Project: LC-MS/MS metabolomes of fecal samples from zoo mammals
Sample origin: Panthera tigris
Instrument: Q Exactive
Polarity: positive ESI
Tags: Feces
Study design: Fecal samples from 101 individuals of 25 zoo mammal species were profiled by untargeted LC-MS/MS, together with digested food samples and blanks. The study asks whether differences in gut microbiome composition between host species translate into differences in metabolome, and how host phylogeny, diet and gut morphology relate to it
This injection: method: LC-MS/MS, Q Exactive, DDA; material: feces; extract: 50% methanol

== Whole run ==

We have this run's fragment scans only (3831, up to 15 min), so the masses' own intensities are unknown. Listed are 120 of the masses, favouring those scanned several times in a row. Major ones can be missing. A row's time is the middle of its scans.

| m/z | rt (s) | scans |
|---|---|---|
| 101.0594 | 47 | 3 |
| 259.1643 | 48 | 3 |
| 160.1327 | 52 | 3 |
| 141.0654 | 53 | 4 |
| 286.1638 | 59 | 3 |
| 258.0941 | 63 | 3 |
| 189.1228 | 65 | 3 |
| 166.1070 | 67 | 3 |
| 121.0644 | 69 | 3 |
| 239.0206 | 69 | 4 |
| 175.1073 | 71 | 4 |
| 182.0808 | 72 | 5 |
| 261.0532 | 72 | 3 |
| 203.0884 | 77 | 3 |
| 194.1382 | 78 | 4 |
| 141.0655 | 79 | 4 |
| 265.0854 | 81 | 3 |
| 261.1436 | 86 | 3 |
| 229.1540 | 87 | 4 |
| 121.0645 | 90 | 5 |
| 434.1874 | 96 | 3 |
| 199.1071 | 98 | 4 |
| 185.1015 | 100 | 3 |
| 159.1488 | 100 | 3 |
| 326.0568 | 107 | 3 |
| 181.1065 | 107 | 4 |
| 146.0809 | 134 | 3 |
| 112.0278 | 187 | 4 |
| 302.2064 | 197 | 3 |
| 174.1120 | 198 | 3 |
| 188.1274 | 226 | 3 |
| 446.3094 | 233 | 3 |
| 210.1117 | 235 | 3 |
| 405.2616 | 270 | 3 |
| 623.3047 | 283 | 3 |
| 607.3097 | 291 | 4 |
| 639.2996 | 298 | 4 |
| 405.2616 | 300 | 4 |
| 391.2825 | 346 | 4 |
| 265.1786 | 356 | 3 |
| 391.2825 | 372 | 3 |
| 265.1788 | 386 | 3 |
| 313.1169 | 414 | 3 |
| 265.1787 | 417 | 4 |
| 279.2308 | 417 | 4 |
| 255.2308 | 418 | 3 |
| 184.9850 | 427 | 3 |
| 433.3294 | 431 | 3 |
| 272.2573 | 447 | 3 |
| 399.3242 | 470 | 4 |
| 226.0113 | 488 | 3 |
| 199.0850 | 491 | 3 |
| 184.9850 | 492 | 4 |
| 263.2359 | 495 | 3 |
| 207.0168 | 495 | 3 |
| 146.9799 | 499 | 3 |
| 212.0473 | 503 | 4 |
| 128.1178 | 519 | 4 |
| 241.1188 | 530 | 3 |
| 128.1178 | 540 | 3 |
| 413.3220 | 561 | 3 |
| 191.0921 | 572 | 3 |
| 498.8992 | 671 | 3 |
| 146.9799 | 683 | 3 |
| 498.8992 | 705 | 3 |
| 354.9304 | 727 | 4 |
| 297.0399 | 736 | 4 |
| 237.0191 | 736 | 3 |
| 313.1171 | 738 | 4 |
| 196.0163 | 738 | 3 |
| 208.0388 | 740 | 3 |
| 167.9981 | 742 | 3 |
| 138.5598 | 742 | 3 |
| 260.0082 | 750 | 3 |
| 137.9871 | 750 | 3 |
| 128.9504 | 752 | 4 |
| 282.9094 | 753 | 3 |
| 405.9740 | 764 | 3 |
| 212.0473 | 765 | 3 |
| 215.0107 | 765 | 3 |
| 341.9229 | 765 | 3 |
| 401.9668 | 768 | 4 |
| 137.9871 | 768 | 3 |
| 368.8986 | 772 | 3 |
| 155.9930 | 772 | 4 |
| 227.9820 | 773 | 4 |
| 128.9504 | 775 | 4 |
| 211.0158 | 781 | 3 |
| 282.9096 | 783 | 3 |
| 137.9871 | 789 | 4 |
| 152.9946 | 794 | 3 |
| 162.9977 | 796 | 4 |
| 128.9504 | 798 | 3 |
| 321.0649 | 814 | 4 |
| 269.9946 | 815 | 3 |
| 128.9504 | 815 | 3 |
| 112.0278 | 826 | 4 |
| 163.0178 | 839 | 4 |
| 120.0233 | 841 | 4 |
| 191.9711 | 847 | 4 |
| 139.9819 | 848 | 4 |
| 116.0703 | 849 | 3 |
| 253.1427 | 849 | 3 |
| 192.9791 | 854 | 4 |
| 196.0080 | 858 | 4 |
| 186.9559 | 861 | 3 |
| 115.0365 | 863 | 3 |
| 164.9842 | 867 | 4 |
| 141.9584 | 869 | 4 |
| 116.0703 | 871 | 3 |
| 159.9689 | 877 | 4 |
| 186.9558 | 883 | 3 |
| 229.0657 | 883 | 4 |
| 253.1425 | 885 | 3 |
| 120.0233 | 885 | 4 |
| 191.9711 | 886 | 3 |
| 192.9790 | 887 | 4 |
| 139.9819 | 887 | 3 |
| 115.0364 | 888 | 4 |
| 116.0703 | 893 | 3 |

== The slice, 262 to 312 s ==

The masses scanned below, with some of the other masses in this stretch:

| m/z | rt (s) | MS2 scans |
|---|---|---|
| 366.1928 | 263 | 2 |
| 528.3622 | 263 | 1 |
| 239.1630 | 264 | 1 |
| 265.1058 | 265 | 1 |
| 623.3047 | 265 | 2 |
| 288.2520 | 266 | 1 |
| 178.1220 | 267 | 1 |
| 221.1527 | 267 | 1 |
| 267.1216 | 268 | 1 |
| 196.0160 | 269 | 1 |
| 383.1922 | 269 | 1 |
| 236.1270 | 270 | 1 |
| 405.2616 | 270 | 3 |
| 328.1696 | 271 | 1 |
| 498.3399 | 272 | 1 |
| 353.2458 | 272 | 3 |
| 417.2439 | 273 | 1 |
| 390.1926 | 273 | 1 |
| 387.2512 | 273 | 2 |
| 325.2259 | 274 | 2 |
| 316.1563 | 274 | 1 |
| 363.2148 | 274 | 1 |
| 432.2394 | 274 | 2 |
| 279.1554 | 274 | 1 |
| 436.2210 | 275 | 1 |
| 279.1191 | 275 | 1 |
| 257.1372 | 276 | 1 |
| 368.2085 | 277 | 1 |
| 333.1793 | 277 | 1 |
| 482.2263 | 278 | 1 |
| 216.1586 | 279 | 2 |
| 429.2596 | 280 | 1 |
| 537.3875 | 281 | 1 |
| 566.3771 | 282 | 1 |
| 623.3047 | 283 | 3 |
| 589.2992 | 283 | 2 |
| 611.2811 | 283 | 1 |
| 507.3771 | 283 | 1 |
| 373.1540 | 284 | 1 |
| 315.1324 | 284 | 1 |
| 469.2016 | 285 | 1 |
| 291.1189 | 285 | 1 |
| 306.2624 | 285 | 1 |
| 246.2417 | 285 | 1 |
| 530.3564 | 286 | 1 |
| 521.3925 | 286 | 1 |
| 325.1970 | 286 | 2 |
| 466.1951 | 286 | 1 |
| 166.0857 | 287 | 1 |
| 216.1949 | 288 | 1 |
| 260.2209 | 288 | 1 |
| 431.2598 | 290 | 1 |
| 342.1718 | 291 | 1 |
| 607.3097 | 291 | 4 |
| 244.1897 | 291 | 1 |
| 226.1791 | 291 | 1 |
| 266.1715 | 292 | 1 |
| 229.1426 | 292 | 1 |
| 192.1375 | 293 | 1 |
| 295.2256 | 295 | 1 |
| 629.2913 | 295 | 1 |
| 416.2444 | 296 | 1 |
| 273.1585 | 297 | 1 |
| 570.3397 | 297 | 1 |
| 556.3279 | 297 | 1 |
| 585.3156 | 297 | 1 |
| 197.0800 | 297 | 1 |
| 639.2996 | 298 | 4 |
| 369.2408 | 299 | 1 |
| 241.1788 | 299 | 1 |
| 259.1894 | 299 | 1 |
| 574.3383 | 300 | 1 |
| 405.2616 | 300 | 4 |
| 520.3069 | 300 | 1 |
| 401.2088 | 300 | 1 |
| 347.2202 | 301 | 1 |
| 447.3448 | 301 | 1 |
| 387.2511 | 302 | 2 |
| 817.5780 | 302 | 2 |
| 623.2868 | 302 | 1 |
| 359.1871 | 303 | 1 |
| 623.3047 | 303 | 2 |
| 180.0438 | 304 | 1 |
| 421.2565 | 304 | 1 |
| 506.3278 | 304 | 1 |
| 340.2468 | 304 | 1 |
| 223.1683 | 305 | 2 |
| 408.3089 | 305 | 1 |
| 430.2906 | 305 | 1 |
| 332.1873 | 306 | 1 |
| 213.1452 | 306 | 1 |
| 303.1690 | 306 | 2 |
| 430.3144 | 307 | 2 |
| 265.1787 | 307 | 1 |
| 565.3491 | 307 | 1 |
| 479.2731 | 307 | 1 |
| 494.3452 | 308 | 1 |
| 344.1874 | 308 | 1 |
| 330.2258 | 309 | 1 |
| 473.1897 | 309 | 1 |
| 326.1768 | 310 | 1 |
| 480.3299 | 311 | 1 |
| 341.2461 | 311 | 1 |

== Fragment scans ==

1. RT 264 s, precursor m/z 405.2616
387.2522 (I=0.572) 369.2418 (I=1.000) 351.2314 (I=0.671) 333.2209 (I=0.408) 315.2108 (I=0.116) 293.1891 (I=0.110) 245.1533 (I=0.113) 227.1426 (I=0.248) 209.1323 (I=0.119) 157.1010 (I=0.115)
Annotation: Likely formula C24H36O5 ([M+H]+, ion C24H37O5+). Confidence 0.84. Likely class: Steroids and steroid derivatives.
Fragment ions:
  m/z 157.1010 C12H13+
  m/z 209.1323 C16H17+
  m/z 227.1426 C16H19O+ (loss of C8H18O4)
  m/z 245.1533 C16H21O2+ (loss of C8H16O3)
  m/z 293.1891 C21H25O+
  m/z 315.2108 C24H27+
  m/z 333.2209 C24H29O+
  m/z 351.2314 C24H31O2+ (loss of 3 H2O)
  m/z 369.2418 C24H33O3+ (loss of 2 H2O)
  m/z 387.2522 C24H35O4+ (loss of H2O)
Ranked candidates for C24H36O5 [M+H]+:
  12alpha-hydroxy-3,7-diketocholanic acid, CC(CCC(=O)O)C1CCC2C3C(=O)CC4CC(=O)CCC4(C)C3CC(O)C12C 0.15
  3alpha,12alpha-Dihydroxy-6-oxo-5beta-chol-7-en-24-oic Acid, CC(CCC(=O)O)C1CCC2C3=CC(=O)C4CC(O)CCC4(C)C3CC(O)C21C 0.09
  6,7-diketolithocholic acid, CC(CCC(=O)O)C1CCC2C3C(=O)C(=O)C4CC(O)CCC4(C)C3CCC12C 0.04
  3alpha-Hydroxy-1,7-dioxo-5beta-cholan-24-oic Acid, CC(CCC(=O)O)C1CCC2C3C(=O)CC4CC(O)CC(=O)C4(C)C3CCC12C 0.04
  2beta,3beta-Dihydroxy-6-oxo-5alpha-chol-7-en-24-oic acid, CC(CCC(=O)O)C1CCC2C3=CC(=O)C4CC(O)C(O)CC4(C)C3CCC21C 0.03
  other 0.65

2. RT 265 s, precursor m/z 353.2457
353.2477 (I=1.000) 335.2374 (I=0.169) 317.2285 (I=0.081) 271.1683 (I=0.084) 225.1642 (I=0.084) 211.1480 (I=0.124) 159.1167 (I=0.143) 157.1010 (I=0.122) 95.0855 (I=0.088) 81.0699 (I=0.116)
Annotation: Composition C24H33O2+; not identified further. Confidence 0.99. Likely class: Steroids and steroid derivatives. May be an in-source fragment.
Fragment ions:
  m/z 81.0699 C6H9+
  m/z 95.0855 C7H11+
  m/z 157.1010 C12H13+ (loss of C12H20O2)
  m/z 159.1167 C12H15+ (loss of C12H18O2)
  m/z 211.1480 C16H19+ (loss of C8H14O2)
  m/z 225.1642 C17H21+ (loss of C7H12O2)
  m/z 271.1683 C18H23O2+ (loss of C6H10)
  m/z 335.2374 C24H31O+ (loss of H2O)
  m/z 353.2477 precursor

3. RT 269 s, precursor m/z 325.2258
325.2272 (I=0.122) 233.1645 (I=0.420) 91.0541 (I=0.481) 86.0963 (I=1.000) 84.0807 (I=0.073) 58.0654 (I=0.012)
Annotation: C21H29N2O, seen as [M]+. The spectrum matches Denatonium, CC[N+](CC)(CC(=O)Nc1c(C)cccc1C)Cc1ccccc1 (MSI level 2). Isomers are not excluded. (Organic acids and derivatives > Carboxylic acids and derivatives).
Fragment ions:
  m/z 58.0654 C3H8N+
  m/z 84.0807 C5H10N+
  m/z 86.0963 C5H12N+
  m/z 91.0541 C7H7+ benzyl/tropylium
  m/z 233.1645 C14H21N2O+ (loss of C7H8)
  m/z 325.2272 precursor

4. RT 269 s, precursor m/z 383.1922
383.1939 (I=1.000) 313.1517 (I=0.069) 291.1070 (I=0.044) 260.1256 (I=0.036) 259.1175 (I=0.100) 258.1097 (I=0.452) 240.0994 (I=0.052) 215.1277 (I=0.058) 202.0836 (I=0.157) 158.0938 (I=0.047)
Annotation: Best ion formula, uncertain: C20H28N2NaO4+. Confidence 0.76.
Fragment ions:
  m/z 158.0938 C9H13NNa+
  m/z 202.0836 C10H13NNaO2+ (loss of C10H15NO2)
  m/z 215.1277 C11H19O4+ (loss of C9H9N2Na)
  m/z 240.0994 C13H15NNaO2+ (loss of C7H13NO2)
  m/z 258.1097 C13H17NNaO3+ (loss of C7H11NO)
  m/z 259.1175 C13H18NNaO3+•
  m/z 260.1256 C13H19NNaO3+ (loss of C7H9NO)
  m/z 313.1517 C16H22N2NaO3+ (loss of C4H6O)
  m/z 383.1939 precursor

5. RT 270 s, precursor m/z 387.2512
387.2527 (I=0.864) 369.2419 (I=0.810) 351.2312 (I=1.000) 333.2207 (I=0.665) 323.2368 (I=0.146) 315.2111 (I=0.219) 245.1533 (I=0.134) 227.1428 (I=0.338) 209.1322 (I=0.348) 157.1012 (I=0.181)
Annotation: Appears at about the same time as scan 1, and the two masses fit one molecule, C24H36O5, as [M+H]+ there and [M+H-H2O]+ here. The ion is then C24H35O4+.
Fragment ions:
  m/z 157.1012 C12H13+
  m/z 209.1322 C16H17+ (loss of C8H18O4)
  m/z 227.1428 C16H19O+ (loss of C8H16O3)
  m/z 245.1533 C16H21O2+ (loss of C8H14O2)
  m/z 323.2368 C23H31O+ (loss of CH2O2 + H2O)
  m/z 333.2207 C24H29O+ (loss of 3 H2O)
  m/z 351.2312 C24H31O2+ (loss of 2 H2O)
  m/z 369.2419 C24H33O3+ (loss of H2O)
  m/z 387.2527 precursor

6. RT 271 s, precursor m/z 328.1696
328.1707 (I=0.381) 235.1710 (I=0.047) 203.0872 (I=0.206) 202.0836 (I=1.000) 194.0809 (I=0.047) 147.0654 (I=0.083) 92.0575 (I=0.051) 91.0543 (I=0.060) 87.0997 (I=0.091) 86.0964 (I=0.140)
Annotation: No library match. No confident formula. Low-mass fragments fit 91.0543 C7H7+, 86.0964 C5H12N+.

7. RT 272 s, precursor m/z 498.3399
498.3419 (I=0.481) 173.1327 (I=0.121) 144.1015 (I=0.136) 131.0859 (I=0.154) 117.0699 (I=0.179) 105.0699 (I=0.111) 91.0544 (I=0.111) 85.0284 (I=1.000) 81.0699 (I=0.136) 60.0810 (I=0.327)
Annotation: Best ion formula, uncertain: C27H48NO7+. Confidence 0.87.
Fragment ions:
  m/z 60.0810 C3H10N+
  m/z 81.0699 C6H9+
  m/z 85.0284 C4H5O2+
  m/z 91.0544 C7H7+
  m/z 105.0699 C8H9+
  m/z 117.0699 C9H9+
  m/z 131.0859 C10H11+
  m/z 144.1015 C7H14NO2+
  m/z 173.1327 C13H17+
  m/z 498.3419 precursor

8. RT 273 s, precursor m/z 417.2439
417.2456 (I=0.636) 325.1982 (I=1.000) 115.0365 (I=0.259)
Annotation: Best ion formula, uncertain: C19H38NaO8+. Confidence 0.73.
Fragment ions:
  m/z 115.0365 C3H8NaO3+
  m/z 325.1982 C16H30NaO5+ (loss of C3H8O3)
  m/z 417.2456 precursor
Ranked candidates for C19H38O8 [M+Na]+:
  CCCCCCCCCCC1(OCC(O)CO)OC(CO)C(O)C(O)C1O 0.09
  CCCCCC1(OCC(O)CO)OC(CO)C(O)C(O)C1(O)CCCCC 0.04
  other 0.87

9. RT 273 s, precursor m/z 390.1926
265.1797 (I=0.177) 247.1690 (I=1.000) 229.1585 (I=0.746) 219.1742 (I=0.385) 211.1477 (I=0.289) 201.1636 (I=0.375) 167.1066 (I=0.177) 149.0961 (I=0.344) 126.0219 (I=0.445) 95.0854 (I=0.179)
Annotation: Best ion formula, uncertain: C18H32NO6S+. Confidence 0.54.
Fragment ions:
  m/z 95.0854 C7H11+
  m/z 126.0219 C2H8NO3S+
  m/z 149.0961 C10H13O+
  m/z 167.1066 C10H15O2+
  m/z 201.1636 C15H21+
  m/z 211.1477 C16H19+
  m/z 219.1742 C15H23O+ (loss of C3H9NO5S)
  m/z 229.1585 C16H21O+
  m/z 247.1690 C16H23O2+
  m/z 265.1797 C16H25O3+ (loss of C2H7NO3S)

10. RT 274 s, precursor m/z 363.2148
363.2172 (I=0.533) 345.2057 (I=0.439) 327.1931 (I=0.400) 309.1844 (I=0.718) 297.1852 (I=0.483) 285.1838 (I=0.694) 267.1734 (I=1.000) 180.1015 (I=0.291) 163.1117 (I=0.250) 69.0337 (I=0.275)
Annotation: Composition C21H31O5+; not identified further. A better scan would help confirm this. Confidence 0.93.
Fragment ions:
  m/z 69.0337 C4H5O+
  m/z 163.1117 C11H15O+
  m/z 267.1734 C19H23O+
  m/z 285.1838 C19H25O2+ (loss of C2H6O3)
  m/z 297.1852 C20H25O2+
  m/z 309.1844 C21H25O2+ (loss of 3 H2O)
  m/z 345.2057 C21H29O4+ (loss of H2O)
  m/z 363.2172 precursor

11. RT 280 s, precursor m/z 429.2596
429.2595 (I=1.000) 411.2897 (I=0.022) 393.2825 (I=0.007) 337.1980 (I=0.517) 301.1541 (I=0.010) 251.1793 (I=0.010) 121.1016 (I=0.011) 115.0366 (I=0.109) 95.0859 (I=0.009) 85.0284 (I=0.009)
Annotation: Best ion formula, uncertain: C21H37N2O7+. A better scan would help confirm this. Confidence 0.71.
Fragment ions:
  m/z 337.1980 C14H29N2O7+ (loss of C7H8)
  m/z 429.2595 precursor

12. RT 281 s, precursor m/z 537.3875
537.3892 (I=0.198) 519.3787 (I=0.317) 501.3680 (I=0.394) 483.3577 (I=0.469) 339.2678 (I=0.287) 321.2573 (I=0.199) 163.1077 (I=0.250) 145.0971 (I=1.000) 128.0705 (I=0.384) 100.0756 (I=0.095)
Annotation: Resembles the [M+H]+ spectrum of Ornithine-UDCA (CC(CCC(=O)NC(CCCN)C(=O)O)C1CCC2C3C(O)CC4CC(O)CCC4(C)C3CCC12C, m/z 507.3792); the precursor differs by +CH2O. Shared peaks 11, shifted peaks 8. Ion C30H53N2O6+, neutral C30H52N2O6. Treat the relationship as a lead only.
Fragment ions:
  m/z 145.0971 C6H13N2O2+
  m/z 163.1077 C6H15N2O3+
  m/z 483.3577 C30H47N2O3+ (loss of 3 H2O)
  m/z 501.3680 C30H49N2O4+ (loss of 2 H2O)
  m/z 519.3787 C30H51N2O5+ (loss of H2O)
  m/z 537.3892 precursor

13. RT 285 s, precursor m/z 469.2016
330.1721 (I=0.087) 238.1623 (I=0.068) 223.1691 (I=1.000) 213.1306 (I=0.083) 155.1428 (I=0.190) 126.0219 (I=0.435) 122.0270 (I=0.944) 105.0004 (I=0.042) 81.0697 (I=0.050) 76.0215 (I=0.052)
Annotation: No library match. Tentative formulas, best first: C19H37N2O7S2+, score 0.09. Low-mass fragments fit 155.1428 C10H19O+, 81.0697 C6H9+.

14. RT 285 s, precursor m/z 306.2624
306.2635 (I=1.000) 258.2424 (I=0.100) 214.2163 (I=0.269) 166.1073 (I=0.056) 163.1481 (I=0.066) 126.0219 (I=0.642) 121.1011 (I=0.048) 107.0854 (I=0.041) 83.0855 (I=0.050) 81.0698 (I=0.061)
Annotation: Composition C16H36NO4+; not identified further. A better scan would help confirm this.

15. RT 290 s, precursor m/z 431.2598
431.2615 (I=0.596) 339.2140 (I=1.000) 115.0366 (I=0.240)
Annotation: Best ion formula, uncertain: C20H40NaO8+. Confidence 0.68.
Fragment ions:
  m/z 115.0366 C3H8NaO3+
  m/z 339.2140 C17H32NaO5+ (loss of C3H8O3)
  m/z 431.2615 precursor

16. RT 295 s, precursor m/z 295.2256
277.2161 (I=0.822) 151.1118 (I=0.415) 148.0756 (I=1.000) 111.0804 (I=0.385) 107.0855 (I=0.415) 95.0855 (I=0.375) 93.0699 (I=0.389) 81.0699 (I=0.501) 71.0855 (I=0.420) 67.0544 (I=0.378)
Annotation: Composition C18H31O3+; not identified further. Confidence 1.00.
Fragment ions:
  m/z 67.0544 C5H7+
  m/z 71.0855 C5H11+
  m/z 81.0699 C6H9+
  m/z 93.0699 C7H9+
  m/z 95.0855 C7H11+
  m/z 107.0855 C8H11+ (loss of C10H20O3)
  m/z 111.0804 C7H11O+ (loss of C11H20O2)
  m/z 151.1118 C10H15O+ (loss of C8H16O2)
  m/z 277.2161 C18H29O2+ (loss of H2O)

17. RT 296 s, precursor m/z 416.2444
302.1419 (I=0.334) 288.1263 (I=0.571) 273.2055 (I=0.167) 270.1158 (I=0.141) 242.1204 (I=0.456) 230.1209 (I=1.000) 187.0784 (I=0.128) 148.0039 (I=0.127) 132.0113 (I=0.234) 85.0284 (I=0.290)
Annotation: Best ion formula, uncertain: C21H38NO5S+. The call may need more than this one scan. Confidence 0.60.
Fragment ions:
  m/z 85.0284 C4H5O2+
  m/z 132.0113 C4H6NO2S+
  m/z 187.0784 C9H15O2S+
  m/z 230.1209 C11H20NO2S+ (loss of C10H18O3)
  m/z 242.1204 C12H20NO2S+ (loss of C9H18O3)
  m/z 270.1158 C13H20NO3S+ (loss of C8H18O2)
  m/z 273.2055 C15H29O4+ (loss of C6H9NOS)
  m/z 288.1263 C13H22NO4S+ (loss of C8H16O)
  m/z 302.1419 C14H24NO4S+ (loss of C7H14O)

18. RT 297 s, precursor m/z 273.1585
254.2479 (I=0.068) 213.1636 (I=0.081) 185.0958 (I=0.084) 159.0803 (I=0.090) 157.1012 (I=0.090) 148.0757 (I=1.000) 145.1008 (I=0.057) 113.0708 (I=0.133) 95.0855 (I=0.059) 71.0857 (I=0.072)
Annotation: Best ion formula, uncertain: C16H21N2O2+. Confidence 0.80.
Fragment ions:
  m/z 71.0857 C5H11+
  m/z 95.0855 C7H11+ (loss of C9H10N2O2)
  m/z 113.0708 C5H9N2O+ (loss of C11H12O)
  m/z 145.1008 C11H13+ (loss of C5H8N2O2)
  m/z 148.0757 C9H10NO+ (loss of C7H11NO)
  m/z 157.1012 C12H13+ (loss of C4H8N2O2)
  m/z 159.0803 C11H11O+ (loss of C5H10N2O)
  m/z 185.0958 C13H13O+ (loss of C3H8N2O)

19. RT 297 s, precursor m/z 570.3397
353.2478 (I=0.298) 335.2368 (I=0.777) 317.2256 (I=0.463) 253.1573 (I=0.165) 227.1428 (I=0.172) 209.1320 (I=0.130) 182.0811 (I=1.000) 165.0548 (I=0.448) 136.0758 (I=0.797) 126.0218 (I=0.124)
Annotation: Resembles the [M+H]+ spectrum of Tyr-CA (CC(CCC(=O)NC(Cc1ccc(O)cc1)C(=O)O)C1CCC2C3C(O)CC4CC(O)CCC4(C)C3CC(O)C12C, m/z 572.3582); the precursor differs by -H2. (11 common, 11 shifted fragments) Ion C33H48NO7+, neutral C33H47NO7. The formula is firmer than the structure.
Fragment ions:
  m/z 136.0758 C8H10NO+
  m/z 165.0548 C9H9O3+
  m/z 182.0811 C9H12NO3+
  m/z 209.1320 C16H17+
  m/z 227.1428 C16H19O+
  m/z 317.2256 C24H29+
  m/z 335.2368 C24H31O+
  m/z 353.2478 C24H33O2+

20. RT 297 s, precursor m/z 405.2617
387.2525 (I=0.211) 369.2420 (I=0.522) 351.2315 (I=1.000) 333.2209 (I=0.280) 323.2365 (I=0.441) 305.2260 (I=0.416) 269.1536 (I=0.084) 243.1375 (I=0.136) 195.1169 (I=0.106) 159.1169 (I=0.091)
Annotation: Putatively 3a-7,12-diketo-cholanic-acid (C24H36O5, [M+H]+): CC(CCC(=O)O)C1CCC2C3C(=O)CC4CC(O)CCC4(C)C3CC(=O)C12C. Belongs to Lipids and lipid-like molecules / Steroids and steroid derivatives.
Fragment ions:
  m/z 159.1169 C12H15+
  m/z 195.1169 C15H15+
  m/z 243.1375 C16H19O2+ (loss of C8H18O3)
  m/z 305.2260 C23H29+
  m/z 323.2365 C23H31O+
  m/z 333.2209 C24H29O+
  m/z 351.2315 C24H31O2+ (loss of 3 H2O)
  m/z 369.2420 C24H33O3+ (loss of 2 H2O)
  m/z 387.2525 C24H35O4+ (loss of H2O)

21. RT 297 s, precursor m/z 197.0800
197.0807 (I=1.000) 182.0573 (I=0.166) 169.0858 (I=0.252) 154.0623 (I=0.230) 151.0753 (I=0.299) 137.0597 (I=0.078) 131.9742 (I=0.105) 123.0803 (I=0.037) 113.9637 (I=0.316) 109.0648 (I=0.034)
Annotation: Likely formula C10H12O4 ([M+H]+, ion C10H13O4+). Confidence 0.95.
Fragment ions:
  m/z 109.0648 C7H9O+ (loss of C3H4O3)
  m/z 123.0803 C8H11O+ (loss of C2H2O3)
  m/z 137.0597 C8H9O2+ (loss of C2H4O2)
  m/z 151.0753 C9H11O2+ (loss of CH2O2)
  m/z 154.0623 C8H10O3+•
  m/z 169.0858 C9H13O3+ (loss of CO)
  m/z 182.0573 C9H10O4+•
  m/z 197.0807 precursor
Ranked candidates for C10H12O4 [M+H]+:
  2,6-dimethoxy-3,5-dimethylcyclohexa-2,5-diene-1,4-dione, COC1=C(C)C(=O)C(C)=C(OC)C1=O 0.07
  Aurantiogliocladin, COC1=C(OC)C(=O)C(C)=C(C)C1=O 0.05
  4,5-dimethoxy-3,6-dimethylcyclohexa-3,5-diene-1,2-dione, COC1=C(C)C(=O)C(=O)C(C)=C1OC 0.04
  other 0.84

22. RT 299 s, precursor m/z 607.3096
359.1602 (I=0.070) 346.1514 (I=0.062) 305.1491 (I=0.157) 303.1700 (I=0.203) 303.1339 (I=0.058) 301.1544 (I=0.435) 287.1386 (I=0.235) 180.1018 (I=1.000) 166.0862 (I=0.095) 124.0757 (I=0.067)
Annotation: Best ion formula, uncertain: C33H43N4O7+. Confidence 0.82. Likely class: Tetrapyrroles and derivatives.
Fragment ions:
  m/z 124.0757 C7H10NO+
  m/z 166.0862 C9H12NO2+
  m/z 180.1018 C10H14NO2+
  m/z 287.1386 C16H19N2O3+
  m/z 301.1544 C17H21N2O3+
  m/z 303.1339 C16H19N2O4+
  m/z 303.1700 C17H23N2O3+
  m/z 305.1491 C16H21N2O4+
  m/z 359.1602 C19H23N2O5+

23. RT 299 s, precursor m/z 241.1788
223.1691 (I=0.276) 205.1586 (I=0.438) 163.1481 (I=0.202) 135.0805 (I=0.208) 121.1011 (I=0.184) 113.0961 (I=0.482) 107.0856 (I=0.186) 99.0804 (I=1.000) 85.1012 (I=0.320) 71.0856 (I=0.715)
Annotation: Tentatively the lipid FA 14:2;O (C14H24O3, [M+H]+). Confidence 0.57.
Fragment ions:
  m/z 71.0856 C5H11+ (loss of C9H14O3)
  m/z 85.1012 C6H13+ (loss of C8H12O3)
  m/z 99.0804 C6H11O+ (loss of C8H14O2)
  m/z 107.0856 C8H11+ (loss of C6H14O3)
  m/z 113.0961 C7H13O+ (loss of C7H12O2)
  m/z 121.1011 C9H13+ (loss of C5H12O3)
  m/z 163.1481 C12H19+ (loss of C2H6O3)
  m/z 205.1586 C14H21O+ (loss of 2 H2O)
  m/z 223.1691 C14H23O2+ (loss of H2O)

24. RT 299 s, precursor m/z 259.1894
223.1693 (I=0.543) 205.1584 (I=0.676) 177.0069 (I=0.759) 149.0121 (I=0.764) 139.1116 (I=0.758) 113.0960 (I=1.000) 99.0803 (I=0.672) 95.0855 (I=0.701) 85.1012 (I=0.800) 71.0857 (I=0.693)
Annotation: Tentatively the lipid FA 14:1;O2 (C14H26O4, [M+H]+). Confidence 0.69.
Fragment ions:
  m/z 71.0857 C5H11+ (loss of C9H16O4)
  m/z 85.1012 C6H13+ (loss of C8H14O4)
  m/z 95.0855 C7H11+ (loss of C7H16O4)
  m/z 99.0803 C6H11O+ (loss of C8H16O3)
  m/z 113.0960 C7H13O+ (loss of C7H14O3)
  m/z 139.1116 C9H15O+ (loss of C5H12O3)
  m/z 205.1584 C14H21O+ (loss of 3 H2O)
  m/z 223.1693 C14H23O2+ (loss of 2 H2O)

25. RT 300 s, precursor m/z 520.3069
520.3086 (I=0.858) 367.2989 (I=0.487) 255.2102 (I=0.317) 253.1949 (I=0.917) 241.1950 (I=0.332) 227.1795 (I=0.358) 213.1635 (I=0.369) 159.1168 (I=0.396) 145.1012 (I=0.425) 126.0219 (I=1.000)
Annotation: Best ion formula, uncertain: C29H46NO5S+. Confidence 0.69.
Fragment ions:
  m/z 126.0219 C2H8NO3S+
  m/z 145.1012 C11H13+
  m/z 159.1168 C12H15+
  m/z 213.1635 C16H21+
  m/z 227.1795 C17H23+
  m/z 241.1950 C18H25+
  m/z 253.1949 C19H25+
  m/z 255.2102 C19H27+
  m/z 367.2989 C26H39O+ (loss of C3H7NO4S)
  m/z 520.3086 precursor

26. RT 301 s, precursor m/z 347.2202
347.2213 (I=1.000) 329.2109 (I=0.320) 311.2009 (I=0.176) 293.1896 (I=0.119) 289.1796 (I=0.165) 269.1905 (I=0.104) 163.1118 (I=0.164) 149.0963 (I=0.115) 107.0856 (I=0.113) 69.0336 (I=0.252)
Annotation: Likely formula C21H30O4 ([M+H]+, ion C21H31O4+). Confidence 0.86. Likely class: Steroids and steroid derivatives.
Fragment ions:
  m/z 69.0336 C4H5O+
  m/z 107.0856 C8H11+
  m/z 149.0963 C10H13O+ (loss of C11H18O3)
  m/z 163.1118 C11H15O+ (loss of C10H16O3)
  m/z 269.1905 C19H25O+ (loss of C2H6O3)
  m/z 289.1796 C18H25O3+ (loss of C3H6O)
  m/z 293.1896 C21H25O+ (loss of 3 H2O)
  m/z 311.2009 C21H27O2+ (loss of 2 H2O)
  m/z 329.2109 C21H29O3+ (loss of H2O)
  m/z 347.2213 precursor
Ranked candidates:
  Corticosterone, CC12CCC(=O)C=C1CCC1C2C(O)CC2(C)C(C(=O)CO)CCC12 as [M+H]+ 0.34
  17alpha-hydroxy-5alpha-pregnan-3,11,20-trione, CC(=O)C1(O)CCC2C3CCC4CC(=O)CCC4(C)C3C(=O)CC21C as [M+H]+ 0.12
  CC(=O)C1CCC2C3CC=C4CCC(O)C(O)C4(C)C3C(=O)CC12C as [M+H]+ 0.06
  Tetrahydrocortisone, CC12CCC(O)CC1CCC1C2C(=O)CC2(C)C1CCC2(O)C(=O)CO as [M+H-H2O]+ 0.05
  CC(=O)C1(O)CCC2C3C(=O)C=C4CC(O)CCC4(C)C3CCC21C as [M+H]+ 0.04
  other 0.39

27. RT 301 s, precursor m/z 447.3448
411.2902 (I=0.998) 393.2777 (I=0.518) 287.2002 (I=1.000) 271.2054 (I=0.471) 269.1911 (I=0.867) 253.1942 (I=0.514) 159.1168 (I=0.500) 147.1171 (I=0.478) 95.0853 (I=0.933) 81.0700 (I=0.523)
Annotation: Composition C28H47O4+; not identified further. Confidence 0.94. Likely class: Steroids and steroid derivatives.
Fragment ions:
  m/z 81.0700 C6H9+
  m/z 95.0853 C7H11+
  m/z 147.1171 C11H15+
  m/z 159.1168 C12H15+
  m/z 271.2054 C19H27O+ (loss of C9H20O3)
  m/z 287.2002 C19H27O2+ (loss of C9H20O2)
Ranked candidates for C28H46O4 [M+H]+:
  ergosta-7,22-diene-3beta,5alpha,6beta,9alpha-tetrol, CC(C)C(C)C=CC(C)C1CCC2C3=CC(O)C4(O)CC(O)CCC4(C)C3(O)CCC21C 0.07
  C=C(CCC(C)C1CCC2C3CC(=O)C4(O)CC(O)CC(O)C4(C)C3CCC12C)C(C)C 0.03
  other 0.90

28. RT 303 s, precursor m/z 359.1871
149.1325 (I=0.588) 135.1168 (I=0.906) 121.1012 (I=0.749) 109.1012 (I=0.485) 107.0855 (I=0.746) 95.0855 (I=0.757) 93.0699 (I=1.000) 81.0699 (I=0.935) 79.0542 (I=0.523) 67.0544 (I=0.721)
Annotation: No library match. Tentative formulas, best first: C18H31O5S+, score 0.46; C21H28ClN2O+, score 0.19. Low-mass fragments fit 149.1325 C11H17+, 135.1168 C10H15+, 121.1012 C9H13+, 109.1012 C8H13+, 107.0855 C8H11+, 95.0855 C7H11+, 93.0699 C7H9+, 81.0699 C6H9+, 79.0542 C6H7+, 67.0544 C5H7+.

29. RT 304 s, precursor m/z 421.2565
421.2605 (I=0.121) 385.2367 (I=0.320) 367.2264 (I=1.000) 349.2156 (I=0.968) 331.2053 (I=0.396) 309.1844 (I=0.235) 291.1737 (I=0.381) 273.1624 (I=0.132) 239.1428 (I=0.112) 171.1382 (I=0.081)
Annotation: Composition C24H37O6+; not identified further. Confidence 0.98. Likely class: Steroids and steroid derivatives.
Fragment ions:
  m/z 171.1382 C10H19O2+
  m/z 291.1737 C21H23O+
  m/z 309.1844 C21H25O2+
  m/z 331.2053 C24H27O+
  m/z 349.2156 C24H29O2+
  m/z 367.2264 C24H31O3+ (loss of 3 H2O)
  m/z 385.2367 C24H33O4+ (loss of 2 H2O)
  m/z 421.2605 precursor

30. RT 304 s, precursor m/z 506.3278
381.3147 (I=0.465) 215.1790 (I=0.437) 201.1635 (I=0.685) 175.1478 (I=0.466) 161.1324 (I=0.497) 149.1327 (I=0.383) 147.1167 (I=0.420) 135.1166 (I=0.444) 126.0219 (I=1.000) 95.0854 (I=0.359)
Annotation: [M+H-2H2O]+ of C29H51NO6S; a weak lead is 3alpha,7alpha-dihydroxy-5beta-cholestan-26-oyl taurine, CC(CCCC(C)C1CCC2C3C(O)CC4CC(O)CCC4(C)C3CCC12C)C(=O)NCCS(=O)(=O)O or something close to it. Confidence 0.52. Likely class: Steroids and steroid derivatives.
Fragment ions:
  m/z 95.0854 C7H11+
  m/z 126.0219 C2H8NO3S+
  m/z 135.1166 C10H15+
  m/z 147.1167 C11H15+
  m/z 149.1327 C11H17+
  m/z 161.1324 C12H17+
  m/z 175.1478 C13H19+
  m/z 201.1635 C15H21+
  m/z 215.1790 C16H23+
  m/z 381.3147 C27H41O+ (loss of C2H7NO3S)
Ranked candidates for C29H51NO6S [M+H-2H2O]+:
  3alpha,7alpha-dihydroxy-5beta-cholestan-26-oyl taurine, CC(CCCC(C)C1CCC2C3C(O)CC4CC(O)CCC4(C)C3CCC12C)C(=O)NCCS(=O)(=O)O 0.30
  other 0.70

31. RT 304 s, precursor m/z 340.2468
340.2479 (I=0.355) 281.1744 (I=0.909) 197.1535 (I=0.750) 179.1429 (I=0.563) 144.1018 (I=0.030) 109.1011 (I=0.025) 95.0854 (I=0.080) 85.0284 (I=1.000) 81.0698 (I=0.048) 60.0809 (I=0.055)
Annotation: CAR 12:2, C19H33NO4, [M+H]+; acylcarnitine by its class-specific fragments.
Fragment ions:
  m/z 60.0809 C3H10N+
  m/z 81.0698 C6H9+
  m/z 85.0284 C4H5O2+
  m/z 95.0854 C7H11+
  m/z 179.1429 C12H19O+ (loss of C7H15NO3)
  m/z 197.1535 C12H21O2+ (loss of C7H13NO2)
  m/z 281.1744 C16H25O4+ (loss of C3H9N)
  m/z 340.2479 precursor

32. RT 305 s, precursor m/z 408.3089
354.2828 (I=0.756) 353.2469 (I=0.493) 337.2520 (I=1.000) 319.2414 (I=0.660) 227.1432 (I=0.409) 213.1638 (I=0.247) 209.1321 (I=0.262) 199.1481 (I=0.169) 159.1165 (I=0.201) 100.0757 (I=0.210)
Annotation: [M+H]+ of C24H41NO4; a weak lead is CC(CCC(N)=O)C1CCC2C3C(O)CC4CC(O)CCC4(C)C3CC(O)C12C or something close to it. Confidence 0.52. Likely class: Steroids and steroid derivatives.
Fragment ions:
  m/z 100.0757 C5H10NO+
  m/z 159.1165 C12H15+
  m/z 199.1481 C15H19+
  m/z 209.1321 C16H17+
  m/z 213.1638 C16H21+
  m/z 319.2414 C24H31+
  m/z 337.2520 C24H33O+
Ranked candidates for C24H41NO4 [M+H]+:
  CC(CCC(N)=O)C1CCC2C3C(O)CC4CC(O)CCC4(C)C3CC(O)C12C 0.40
  CC(CCC(=O)O)C1CCC2C3C(O)CC4CC(N)CCC4(C)C3CC(O)C12C 0.05
  other 0.55

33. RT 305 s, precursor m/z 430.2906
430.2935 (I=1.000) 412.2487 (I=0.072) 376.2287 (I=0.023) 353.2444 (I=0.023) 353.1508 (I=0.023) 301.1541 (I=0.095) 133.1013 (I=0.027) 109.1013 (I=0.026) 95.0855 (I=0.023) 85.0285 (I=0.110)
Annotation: Elutes with scan 32, and together they fit one molecule, C24H41NO4, as [M+H]+ there and [M+Na]+ here. The ion is then C24H41NNaO4+.
Fragment ions:
  m/z 85.0285 C4H5O2+
  m/z 95.0855 C7H11+
  m/z 109.1013 C8H13+
  m/z 133.1013 C10H13+
  m/z 353.2444 C22H34NaO2+ (loss of C2H7NO2)
  m/z 430.2935 precursor

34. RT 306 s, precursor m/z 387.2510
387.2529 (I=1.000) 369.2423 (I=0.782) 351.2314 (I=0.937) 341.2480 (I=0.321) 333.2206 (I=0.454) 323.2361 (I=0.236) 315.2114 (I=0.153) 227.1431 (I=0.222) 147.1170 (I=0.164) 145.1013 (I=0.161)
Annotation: Comes out with scan 20, and together they fit one molecule, C24H36O5, as [M+H]+ there and [M+H-H2O]+ here. That would make the ion C24H35O4+.
Fragment ions:
  m/z 145.1013 C11H13+
  m/z 147.1170 C11H15+
  m/z 227.1431 C16H19O+ (loss of C8H16O3)
  m/z 323.2361 C23H31O+ (loss of CH2O2 + H2O)
  m/z 333.2206 C24H29O+ (loss of 3 H2O)
  m/z 341.2480 C23H33O2+ (loss of CH2O2)
  m/z 351.2314 C24H31O2+ (loss of 2 H2O)
  m/z 369.2423 C24H33O3+ (loss of H2O)
  m/z 387.2529 precursor

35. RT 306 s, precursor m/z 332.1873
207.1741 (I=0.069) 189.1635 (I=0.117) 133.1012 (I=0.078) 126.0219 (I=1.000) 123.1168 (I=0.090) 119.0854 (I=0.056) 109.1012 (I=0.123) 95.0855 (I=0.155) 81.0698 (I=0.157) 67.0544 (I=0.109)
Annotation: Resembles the [M+H]+ spectrum of FA 18:2 amide of taurine (m/z 388.2516); the precursor differs by -C4H8. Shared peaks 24, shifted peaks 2. That gives C16H29NO4S ([M+H]+). Most simply C4H8 fewer (shorter chain), position undetermined.
Fragment ions:
  m/z 67.0544 C5H7+
  m/z 81.0698 C6H9+
  m/z 95.0855 C7H11+
  m/z 109.1012 C8H13+
  m/z 119.0854 C9H11+
  m/z 123.1168 C9H15+
  m/z 126.0219 C2H8NO3S+
  m/z 133.1012 C10H13+
  m/z 189.1635 C14H21+
  m/z 207.1741 C14H23O+ (loss of C2H7NO3S)

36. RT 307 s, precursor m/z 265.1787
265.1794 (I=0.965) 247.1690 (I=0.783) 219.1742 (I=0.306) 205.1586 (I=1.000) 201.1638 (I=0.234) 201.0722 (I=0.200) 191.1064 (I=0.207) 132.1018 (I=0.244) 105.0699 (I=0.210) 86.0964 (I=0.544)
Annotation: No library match. No confident formula. Precursor loses H2O to 247.1690, CH2O2 to 219.1742, C2H4O2 to 205.1586, CH2O2 + H2O to 201.1638. Low-mass fragments fit 105.0699 C8H9+, 86.0964 C5H12N+. Commonly read as 86.0964 (leucine or isoleucine immonium), though other structures fit.

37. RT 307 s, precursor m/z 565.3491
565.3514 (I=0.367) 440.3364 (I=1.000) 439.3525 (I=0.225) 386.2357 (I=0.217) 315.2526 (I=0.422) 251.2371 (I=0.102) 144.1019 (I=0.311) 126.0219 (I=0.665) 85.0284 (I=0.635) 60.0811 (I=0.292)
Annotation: Likely formula C27H52N2O8S ([M+H]+, ion C27H53N2O8S+). Confidence 0.92. Likely class: Fatty Acyls.
Fragment ions:
  m/z 60.0811 C3H10N+
  m/z 85.0284 C4H5O2+
  m/z 126.0219 C2H8NO3S+
  m/z 144.1019 C7H14NO2+
  m/z 251.2371 C17H31O+
  m/z 315.2526 C18H35O4+
  m/z 386.2357 C20H36NO4S+ (loss of C7H17NO4)
  m/z 439.3525 C25H47N2O4+ (loss of C2H6O4S)
  m/z 440.3364 C25H46NO5+ (loss of C2H7NO3S)
  m/z 565.3514 precursor
Ranked candidates for C27H52N2O8S [M+H]+:
  C[N+](C)(C)CC(CC(=O)[O-])OC(=O)CCCCCCCCCCCCCCCCC(=O)NCCS(=O)(=O)O (in silico) 0.22
  other 0.78

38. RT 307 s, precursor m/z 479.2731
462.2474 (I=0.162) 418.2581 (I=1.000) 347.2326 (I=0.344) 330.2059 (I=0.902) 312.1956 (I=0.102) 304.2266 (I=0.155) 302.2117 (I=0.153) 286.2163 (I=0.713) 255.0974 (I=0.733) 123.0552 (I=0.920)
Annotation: Composition C25H39N2O7+; not identified further. Confidence 0.92.
Fragment ions:
  m/z 123.0552 C6H7N2O+
  m/z 255.0974 C11H15N2O5+
  m/z 286.2163 C19H28NO+ (loss of C6H11NO6)
  m/z 302.2117 C19H28NO2+ (loss of C6H11NO5)
  m/z 304.2266 C19H30NO2+ (loss of C6H9NO5)
  m/z 312.1956 C20H26NO2+ (loss of C5H13NO5)
  m/z 330.2059 C20H28NO3+ (loss of C5H11NO4)
  m/z 347.2326 C20H31N2O3+ (loss of C5H8O4)
  m/z 418.2581 C24H36NO5+ (loss of CH3NO2)
  m/z 462.2474 C25H36NO7+ (loss of NH3)

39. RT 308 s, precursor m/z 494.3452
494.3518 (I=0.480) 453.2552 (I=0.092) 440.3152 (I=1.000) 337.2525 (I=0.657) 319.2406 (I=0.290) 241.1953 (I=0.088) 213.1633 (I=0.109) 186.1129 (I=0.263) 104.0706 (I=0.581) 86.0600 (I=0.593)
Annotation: Likely formula C28H47NO6 ([M+H]+, ion C28H48NO6+). Confidence 0.97. Likely class: Steroids and steroid derivatives.
Fragment ions:
  m/z 86.0600 C4H8NO+
  m/z 104.0706 C4H10NO2+
  m/z 186.1129 C9H16NO3+
  m/z 213.1633 C16H21+
  m/z 241.1953 C18H25+
  m/z 440.3152 C28H42NO3+ (loss of 3 H2O)
  m/z 494.3518 precursor
Ranked candidates for C28H47NO6 [M+H]+:
  CCOC(=O)CNC(=O)CCC(C)C1CCC2C3C(O)CC4CC(O)CCC4(C)C3CC(O)C12C 0.05
  CC(CCC(=O)NCCCC(=O)O)C1CCC2C3C(O)CC4CC(O)CCC4(C)C3CC(O)C12C (in silico) 0.05
  other 0.90

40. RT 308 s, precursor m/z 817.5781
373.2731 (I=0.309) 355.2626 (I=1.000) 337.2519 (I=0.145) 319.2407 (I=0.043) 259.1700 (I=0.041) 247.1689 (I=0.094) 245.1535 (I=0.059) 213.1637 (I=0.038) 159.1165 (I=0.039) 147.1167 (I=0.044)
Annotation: Composition C48H81O10+; not identified further. Confidence 1.00. Likely class: Steroids and steroid derivatives.
Fragment ions:
  m/z 147.1167 C11H15+
  m/z 245.1535 C16H21O2+
  m/z 247.1689 C16H23O2+
  m/z 259.1700 C17H23O2+
  m/z 319.2407 C24H31+
  m/z 337.2519 C24H33O+
  m/z 355.2626 C24H35O2+
  m/z 373.2731 C24H37O3+

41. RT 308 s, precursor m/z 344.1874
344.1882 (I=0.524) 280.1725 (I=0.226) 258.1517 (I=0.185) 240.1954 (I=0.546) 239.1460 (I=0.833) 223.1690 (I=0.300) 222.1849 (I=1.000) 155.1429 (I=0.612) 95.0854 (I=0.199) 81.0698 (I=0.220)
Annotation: Likely formula C17H29NO4S ([M+H]+, ion C17H30NO4S+). Confidence 0.78. Likely class: Carboxylic acids and derivatives.
Fragment ions:
  m/z 81.0698 C6H9+
  m/z 95.0854 C7H11+
  m/z 155.1429 C10H19O+ (loss of C7H11NO3S)
  m/z 222.1849 C14H24NO+ (loss of C3H6O3S)
  m/z 223.1690 C14H23O2+ (loss of C3H7NO2S)
  m/z 239.1460 C14H23OS+ (loss of C3H7NO3)
  m/z 240.1954 C14H26NO2+ (loss of C3H4O2S)
  m/z 258.1517 C13H24NO2S+ (loss of C4H6O2)
  m/z 280.1725 C16H26NOS+ (loss of CH2O2 + H2O)
  m/z 344.1882 precursor

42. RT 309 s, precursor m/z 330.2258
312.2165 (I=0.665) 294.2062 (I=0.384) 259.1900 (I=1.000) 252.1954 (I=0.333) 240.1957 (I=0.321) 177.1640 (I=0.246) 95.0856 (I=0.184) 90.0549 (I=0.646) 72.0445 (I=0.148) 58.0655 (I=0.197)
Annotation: Likely formula C17H31NO5 ([M+H]+, ion C17H32NO5+). Confidence 0.99. Likely class: Carboxylic acids and derivatives.
Fragment ions:
  m/z 58.0655 C3H8N+
  m/z 72.0445 C3H6NO+
  m/z 90.0549 C3H8NO2+
  m/z 95.0856 C7H11+
  m/z 177.1640 C13H21+ (loss of C4H11NO5)
  m/z 240.1957 C14H26NO2+ (loss of C3H6O3)
  m/z 252.1954 C15H26NO2+ (loss of C2H6O3)
  m/z 259.1900 C14H27O4+ (loss of C3H5NO)
  m/z 294.2062 C17H28NO3+ (loss of 2 H2O)
  m/z 312.2165 C17H30NO4+ (loss of H2O)
Ranked candidates for C17H31NO5 [M+H]+:
  O=C(O)CCCCCCCCCCCCC(=O)NCCC(=O)O (in silico) 0.21
  other 0.79

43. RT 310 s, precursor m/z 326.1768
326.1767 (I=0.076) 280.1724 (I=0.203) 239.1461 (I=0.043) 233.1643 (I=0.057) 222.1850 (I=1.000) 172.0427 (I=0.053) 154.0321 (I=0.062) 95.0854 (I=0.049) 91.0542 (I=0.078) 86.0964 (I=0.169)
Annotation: Comes out with scan 41, and the two masses fit one molecule, C17H29NO4S, as [M+H]+ there and [M+H-H2O]+ here. That would make the ion C17H28NO3S+.
Fragment ions:
  m/z 86.0964 C5H12N+
  m/z 91.0542 C7H7+
  m/z 95.0854 C7H11+
  m/z 154.0321 C7H8NOS+ (loss of C10H20O2)
  m/z 172.0427 C7H10NO2S+ (loss of C10H18O)
  m/z 222.1850 C14H24NO+ (loss of C3H4O2S)
  m/z 239.1461 C14H23OS+ (loss of C3H5NO2)
  m/z 280.1724 C16H26NOS+ (loss of CH2O2)
  m/z 326.1767 precursor

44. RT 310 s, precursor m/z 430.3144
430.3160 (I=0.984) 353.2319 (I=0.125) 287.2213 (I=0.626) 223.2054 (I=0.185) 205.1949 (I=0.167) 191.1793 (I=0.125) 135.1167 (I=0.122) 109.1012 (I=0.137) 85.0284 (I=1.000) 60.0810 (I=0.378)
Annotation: [M+H]+ of CAR 16:1;O2, C23H43NO6 (rule-based lipid annotation).
Fragment ions:
  m/z 60.0810 C3H10N+
  m/z 85.0284 C4H5O2+
  m/z 109.1012 C8H13+
  m/z 135.1167 C10H15+
  m/z 191.1793 C14H23+
  m/z 205.1949 C15H25+
  m/z 223.2054 C15H27O+
  m/z 287.2213 C16H31O4+ (loss of C7H13NO2)
  m/z 353.2319 C20H33O5+
  m/z 430.3160 precursor

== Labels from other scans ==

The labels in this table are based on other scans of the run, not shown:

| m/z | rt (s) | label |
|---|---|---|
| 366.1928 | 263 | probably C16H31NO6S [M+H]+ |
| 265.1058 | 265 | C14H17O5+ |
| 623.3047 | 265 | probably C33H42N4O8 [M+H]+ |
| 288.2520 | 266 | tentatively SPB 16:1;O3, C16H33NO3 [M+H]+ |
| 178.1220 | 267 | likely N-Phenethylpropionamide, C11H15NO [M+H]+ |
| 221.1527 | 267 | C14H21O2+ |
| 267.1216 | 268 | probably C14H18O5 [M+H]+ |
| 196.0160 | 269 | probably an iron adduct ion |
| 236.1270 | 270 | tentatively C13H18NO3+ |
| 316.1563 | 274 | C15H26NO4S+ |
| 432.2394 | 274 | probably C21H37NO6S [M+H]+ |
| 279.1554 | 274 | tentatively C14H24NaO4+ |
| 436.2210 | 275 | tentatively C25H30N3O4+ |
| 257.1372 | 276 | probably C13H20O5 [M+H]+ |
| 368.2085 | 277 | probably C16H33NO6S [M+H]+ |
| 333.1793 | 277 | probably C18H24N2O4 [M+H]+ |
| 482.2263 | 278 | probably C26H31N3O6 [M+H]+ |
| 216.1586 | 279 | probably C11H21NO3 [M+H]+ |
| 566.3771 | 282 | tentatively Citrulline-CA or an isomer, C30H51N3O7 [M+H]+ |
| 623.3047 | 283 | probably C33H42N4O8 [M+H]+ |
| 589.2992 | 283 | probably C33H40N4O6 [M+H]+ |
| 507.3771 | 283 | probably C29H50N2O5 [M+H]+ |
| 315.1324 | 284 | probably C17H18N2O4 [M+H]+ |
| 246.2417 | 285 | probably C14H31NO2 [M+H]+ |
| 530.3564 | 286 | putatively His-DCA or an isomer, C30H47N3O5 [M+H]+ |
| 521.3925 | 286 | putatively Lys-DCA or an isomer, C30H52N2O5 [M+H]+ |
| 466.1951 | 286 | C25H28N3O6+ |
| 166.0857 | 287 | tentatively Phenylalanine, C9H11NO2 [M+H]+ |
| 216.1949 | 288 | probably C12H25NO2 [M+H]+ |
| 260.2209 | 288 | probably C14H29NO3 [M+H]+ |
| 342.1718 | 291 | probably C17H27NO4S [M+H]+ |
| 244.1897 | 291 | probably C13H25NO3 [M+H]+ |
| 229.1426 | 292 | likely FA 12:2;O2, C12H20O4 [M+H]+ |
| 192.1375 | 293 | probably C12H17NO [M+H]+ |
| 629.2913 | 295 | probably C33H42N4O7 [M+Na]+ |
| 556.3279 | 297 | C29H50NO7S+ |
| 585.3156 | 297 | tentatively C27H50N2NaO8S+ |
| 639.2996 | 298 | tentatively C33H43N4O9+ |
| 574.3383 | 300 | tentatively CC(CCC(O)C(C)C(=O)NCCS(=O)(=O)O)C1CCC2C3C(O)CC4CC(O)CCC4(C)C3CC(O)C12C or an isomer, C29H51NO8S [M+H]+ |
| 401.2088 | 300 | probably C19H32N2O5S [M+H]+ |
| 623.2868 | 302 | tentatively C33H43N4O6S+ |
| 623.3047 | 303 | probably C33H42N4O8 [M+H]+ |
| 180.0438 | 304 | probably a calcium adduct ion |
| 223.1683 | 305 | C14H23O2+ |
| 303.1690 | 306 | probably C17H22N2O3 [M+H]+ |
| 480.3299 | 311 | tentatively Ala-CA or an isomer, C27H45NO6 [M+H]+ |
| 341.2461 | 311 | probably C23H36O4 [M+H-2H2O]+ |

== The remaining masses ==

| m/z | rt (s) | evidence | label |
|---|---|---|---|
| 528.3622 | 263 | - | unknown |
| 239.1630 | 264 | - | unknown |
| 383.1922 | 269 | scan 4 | tentatively C20H28N2NaO4+ |
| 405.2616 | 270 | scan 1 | probably C24H36O5 [M+H]+ |
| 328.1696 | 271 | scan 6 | unknown |
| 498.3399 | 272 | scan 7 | tentatively C27H48NO7+ |
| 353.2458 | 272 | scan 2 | C24H33O2+ |
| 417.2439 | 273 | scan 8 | tentatively C19H38NaO8+ |
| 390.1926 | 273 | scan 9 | tentatively C18H32NO6S+ |
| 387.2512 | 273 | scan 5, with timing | probably [M+H-H2O]+ of the molecule that gives 405.2616 (C24H36O5) |
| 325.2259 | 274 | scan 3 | putatively Denatonium, C21H29N2O [M]+, usually a lab contaminant |
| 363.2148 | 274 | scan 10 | probably C21H31O5+ |
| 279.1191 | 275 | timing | probably [M+Na]+ of the molecule that gives 257.1372 (C13H20O5) |
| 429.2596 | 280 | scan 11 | tentatively C21H37N2O7+ |
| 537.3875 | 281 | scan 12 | probably C30H52N2O6 [M+H]+ |
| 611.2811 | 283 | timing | probably [M+Na]+ of the molecule that gives 589.2992 (C33H40N4O6) |
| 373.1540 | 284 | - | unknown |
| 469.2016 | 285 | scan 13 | unknown |
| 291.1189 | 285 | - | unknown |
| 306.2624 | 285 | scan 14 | probably C16H36NO4+ |
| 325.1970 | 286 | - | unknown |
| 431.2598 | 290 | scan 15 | tentatively C20H40NaO8+ |
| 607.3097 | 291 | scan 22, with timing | probably [M+H]+ of the molecule that gives 629.2913 (C33H42N4O7) |
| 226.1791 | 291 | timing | probably [M+H-H2O]+ of the molecule that gives 244.1897 (C13H25NO3) |
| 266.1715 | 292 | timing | probably [M+Na]+ of the molecule that gives 244.1897 (C13H25NO3) |
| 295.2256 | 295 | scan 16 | C18H31O3+ |
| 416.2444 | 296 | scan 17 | tentatively C21H38NO5S+ |
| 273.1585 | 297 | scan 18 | tentatively C16H21N2O2+ |
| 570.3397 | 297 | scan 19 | probably C33H47NO7 [M+H]+ |
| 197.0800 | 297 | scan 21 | probably C10H12O4 [M+H]+ |
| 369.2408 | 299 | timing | probably [M+H-2H2O]+ of the molecule that gives 405.2616 (putatively 3a-7,12-diketo-cholanic-acid) |
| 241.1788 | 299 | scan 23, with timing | tentatively FA 14:2;O, C14H24O3 [M+H]+, though it may just be [M+H-H2O]+ of the molecule that gives 259.1894 (tentatively FA 14:1;O2) |
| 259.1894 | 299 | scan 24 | tentatively FA 14:1;O2, C14H26O4 [M+H]+ |
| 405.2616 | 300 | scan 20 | putatively 3a-7,12-diketo-cholanic-acid, C24H36O5 [M+H]+ |
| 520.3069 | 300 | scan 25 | tentatively C29H46NO5S+ |
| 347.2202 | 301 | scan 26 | probably C21H30O4 [M+H]+ |
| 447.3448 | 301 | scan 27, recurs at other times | C28H47O4+ (perhaps background, or a peak's tail) |
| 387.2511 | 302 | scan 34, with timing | probably [M+H-H2O]+ of the molecule that gives 405.2616 (putatively 3a-7,12-diketo-cholanic-acid) |
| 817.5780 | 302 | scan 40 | C48H81O10+ |
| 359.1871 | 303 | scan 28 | unknown |
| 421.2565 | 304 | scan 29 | C24H37O6+ |
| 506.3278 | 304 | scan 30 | tentatively 3alpha,7alpha-dihydroxy-5beta-cholestan-26-oyl taurine or an isomer, C29H51NO6S [M+H-2H2O]+ |
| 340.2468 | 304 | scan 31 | CAR 12:2, C19H33NO4 [M+H]+ |
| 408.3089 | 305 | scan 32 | tentatively CC(CCC(N)=O)C1CCC2C3C(O)CC4CC(O)CCC4(C)C3CC(O)C12C or an isomer, C24H41NO4 [M+H]+ |
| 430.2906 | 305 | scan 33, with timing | probably [M+Na]+ of the molecule that gives 408.3089 (C24H41NO4) |
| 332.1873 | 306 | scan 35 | probably C16H29NO4S [M+H]+ |
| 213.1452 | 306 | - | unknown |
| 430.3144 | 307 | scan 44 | CAR 16:1;O2, C23H43NO6 [M+H]+ |
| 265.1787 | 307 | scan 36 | unknown |
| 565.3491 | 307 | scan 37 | probably C27H52N2O8S [M+H]+ |
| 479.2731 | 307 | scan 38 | C25H39N2O7+ |
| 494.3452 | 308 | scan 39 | probably C28H47NO6 [M+H]+ |
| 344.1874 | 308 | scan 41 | probably C17H29NO4S [M+H]+ |
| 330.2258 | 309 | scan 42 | probably C17H31NO5 [M+H]+ |
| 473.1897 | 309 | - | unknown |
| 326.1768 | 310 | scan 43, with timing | probably [M+H-H2O]+ of the molecule that gives 344.1874 (C17H29NO4S) |

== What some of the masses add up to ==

- At 270 s, 2 masses probably come from one molecule, C24H36O5: 405.2616 [M+H]+ and 387.2512 [M+H-H2O]+.
- At 276 s, 2 masses probably come from one molecule, C13H20O5: 257.1372 [M+H]+ and 279.1191 [M+Na]+.
- At 283 s, 2 masses probably come from one molecule, C33H40N4O6: 589.2992 [M+H]+ and 611.2811 [M+Na]+.
- At 291 s, 3 masses probably come from one molecule, C13H25NO3: 244.1897 [M+H]+, 266.1715 [M+Na]+ and 226.1791 [M+H-H2O]+.
- At 295 s, 2 masses probably come from one molecule, C33H42N4O7: 629.2913 [M+Na]+ and 607.3097 [M+H]+.
- At 300 s, 3 masses probably come from one molecule, putatively 3a-7,12-diketo-cholanic-acid (C24H36O5): 405.2616 [M+H]+, 387.2511 [M+H-H2O]+ and 369.2408 [M+H-2H2O]+.
- At 305 s, 2 masses probably come from one molecule, tentatively CC(CCC(N)=O)C1CCC2C3C(O)CC4CC(O)CCC4(C)C3CC(O)C12C or an isomer (C24H41NO4): 408.3089 [M+H]+ and 430.2906 [M+Na]+.
- At 308 s, 2 masses probably come from one molecule, C17H29NO4S: 344.1874 [M+H]+ and 326.1768 [M+H-H2O]+.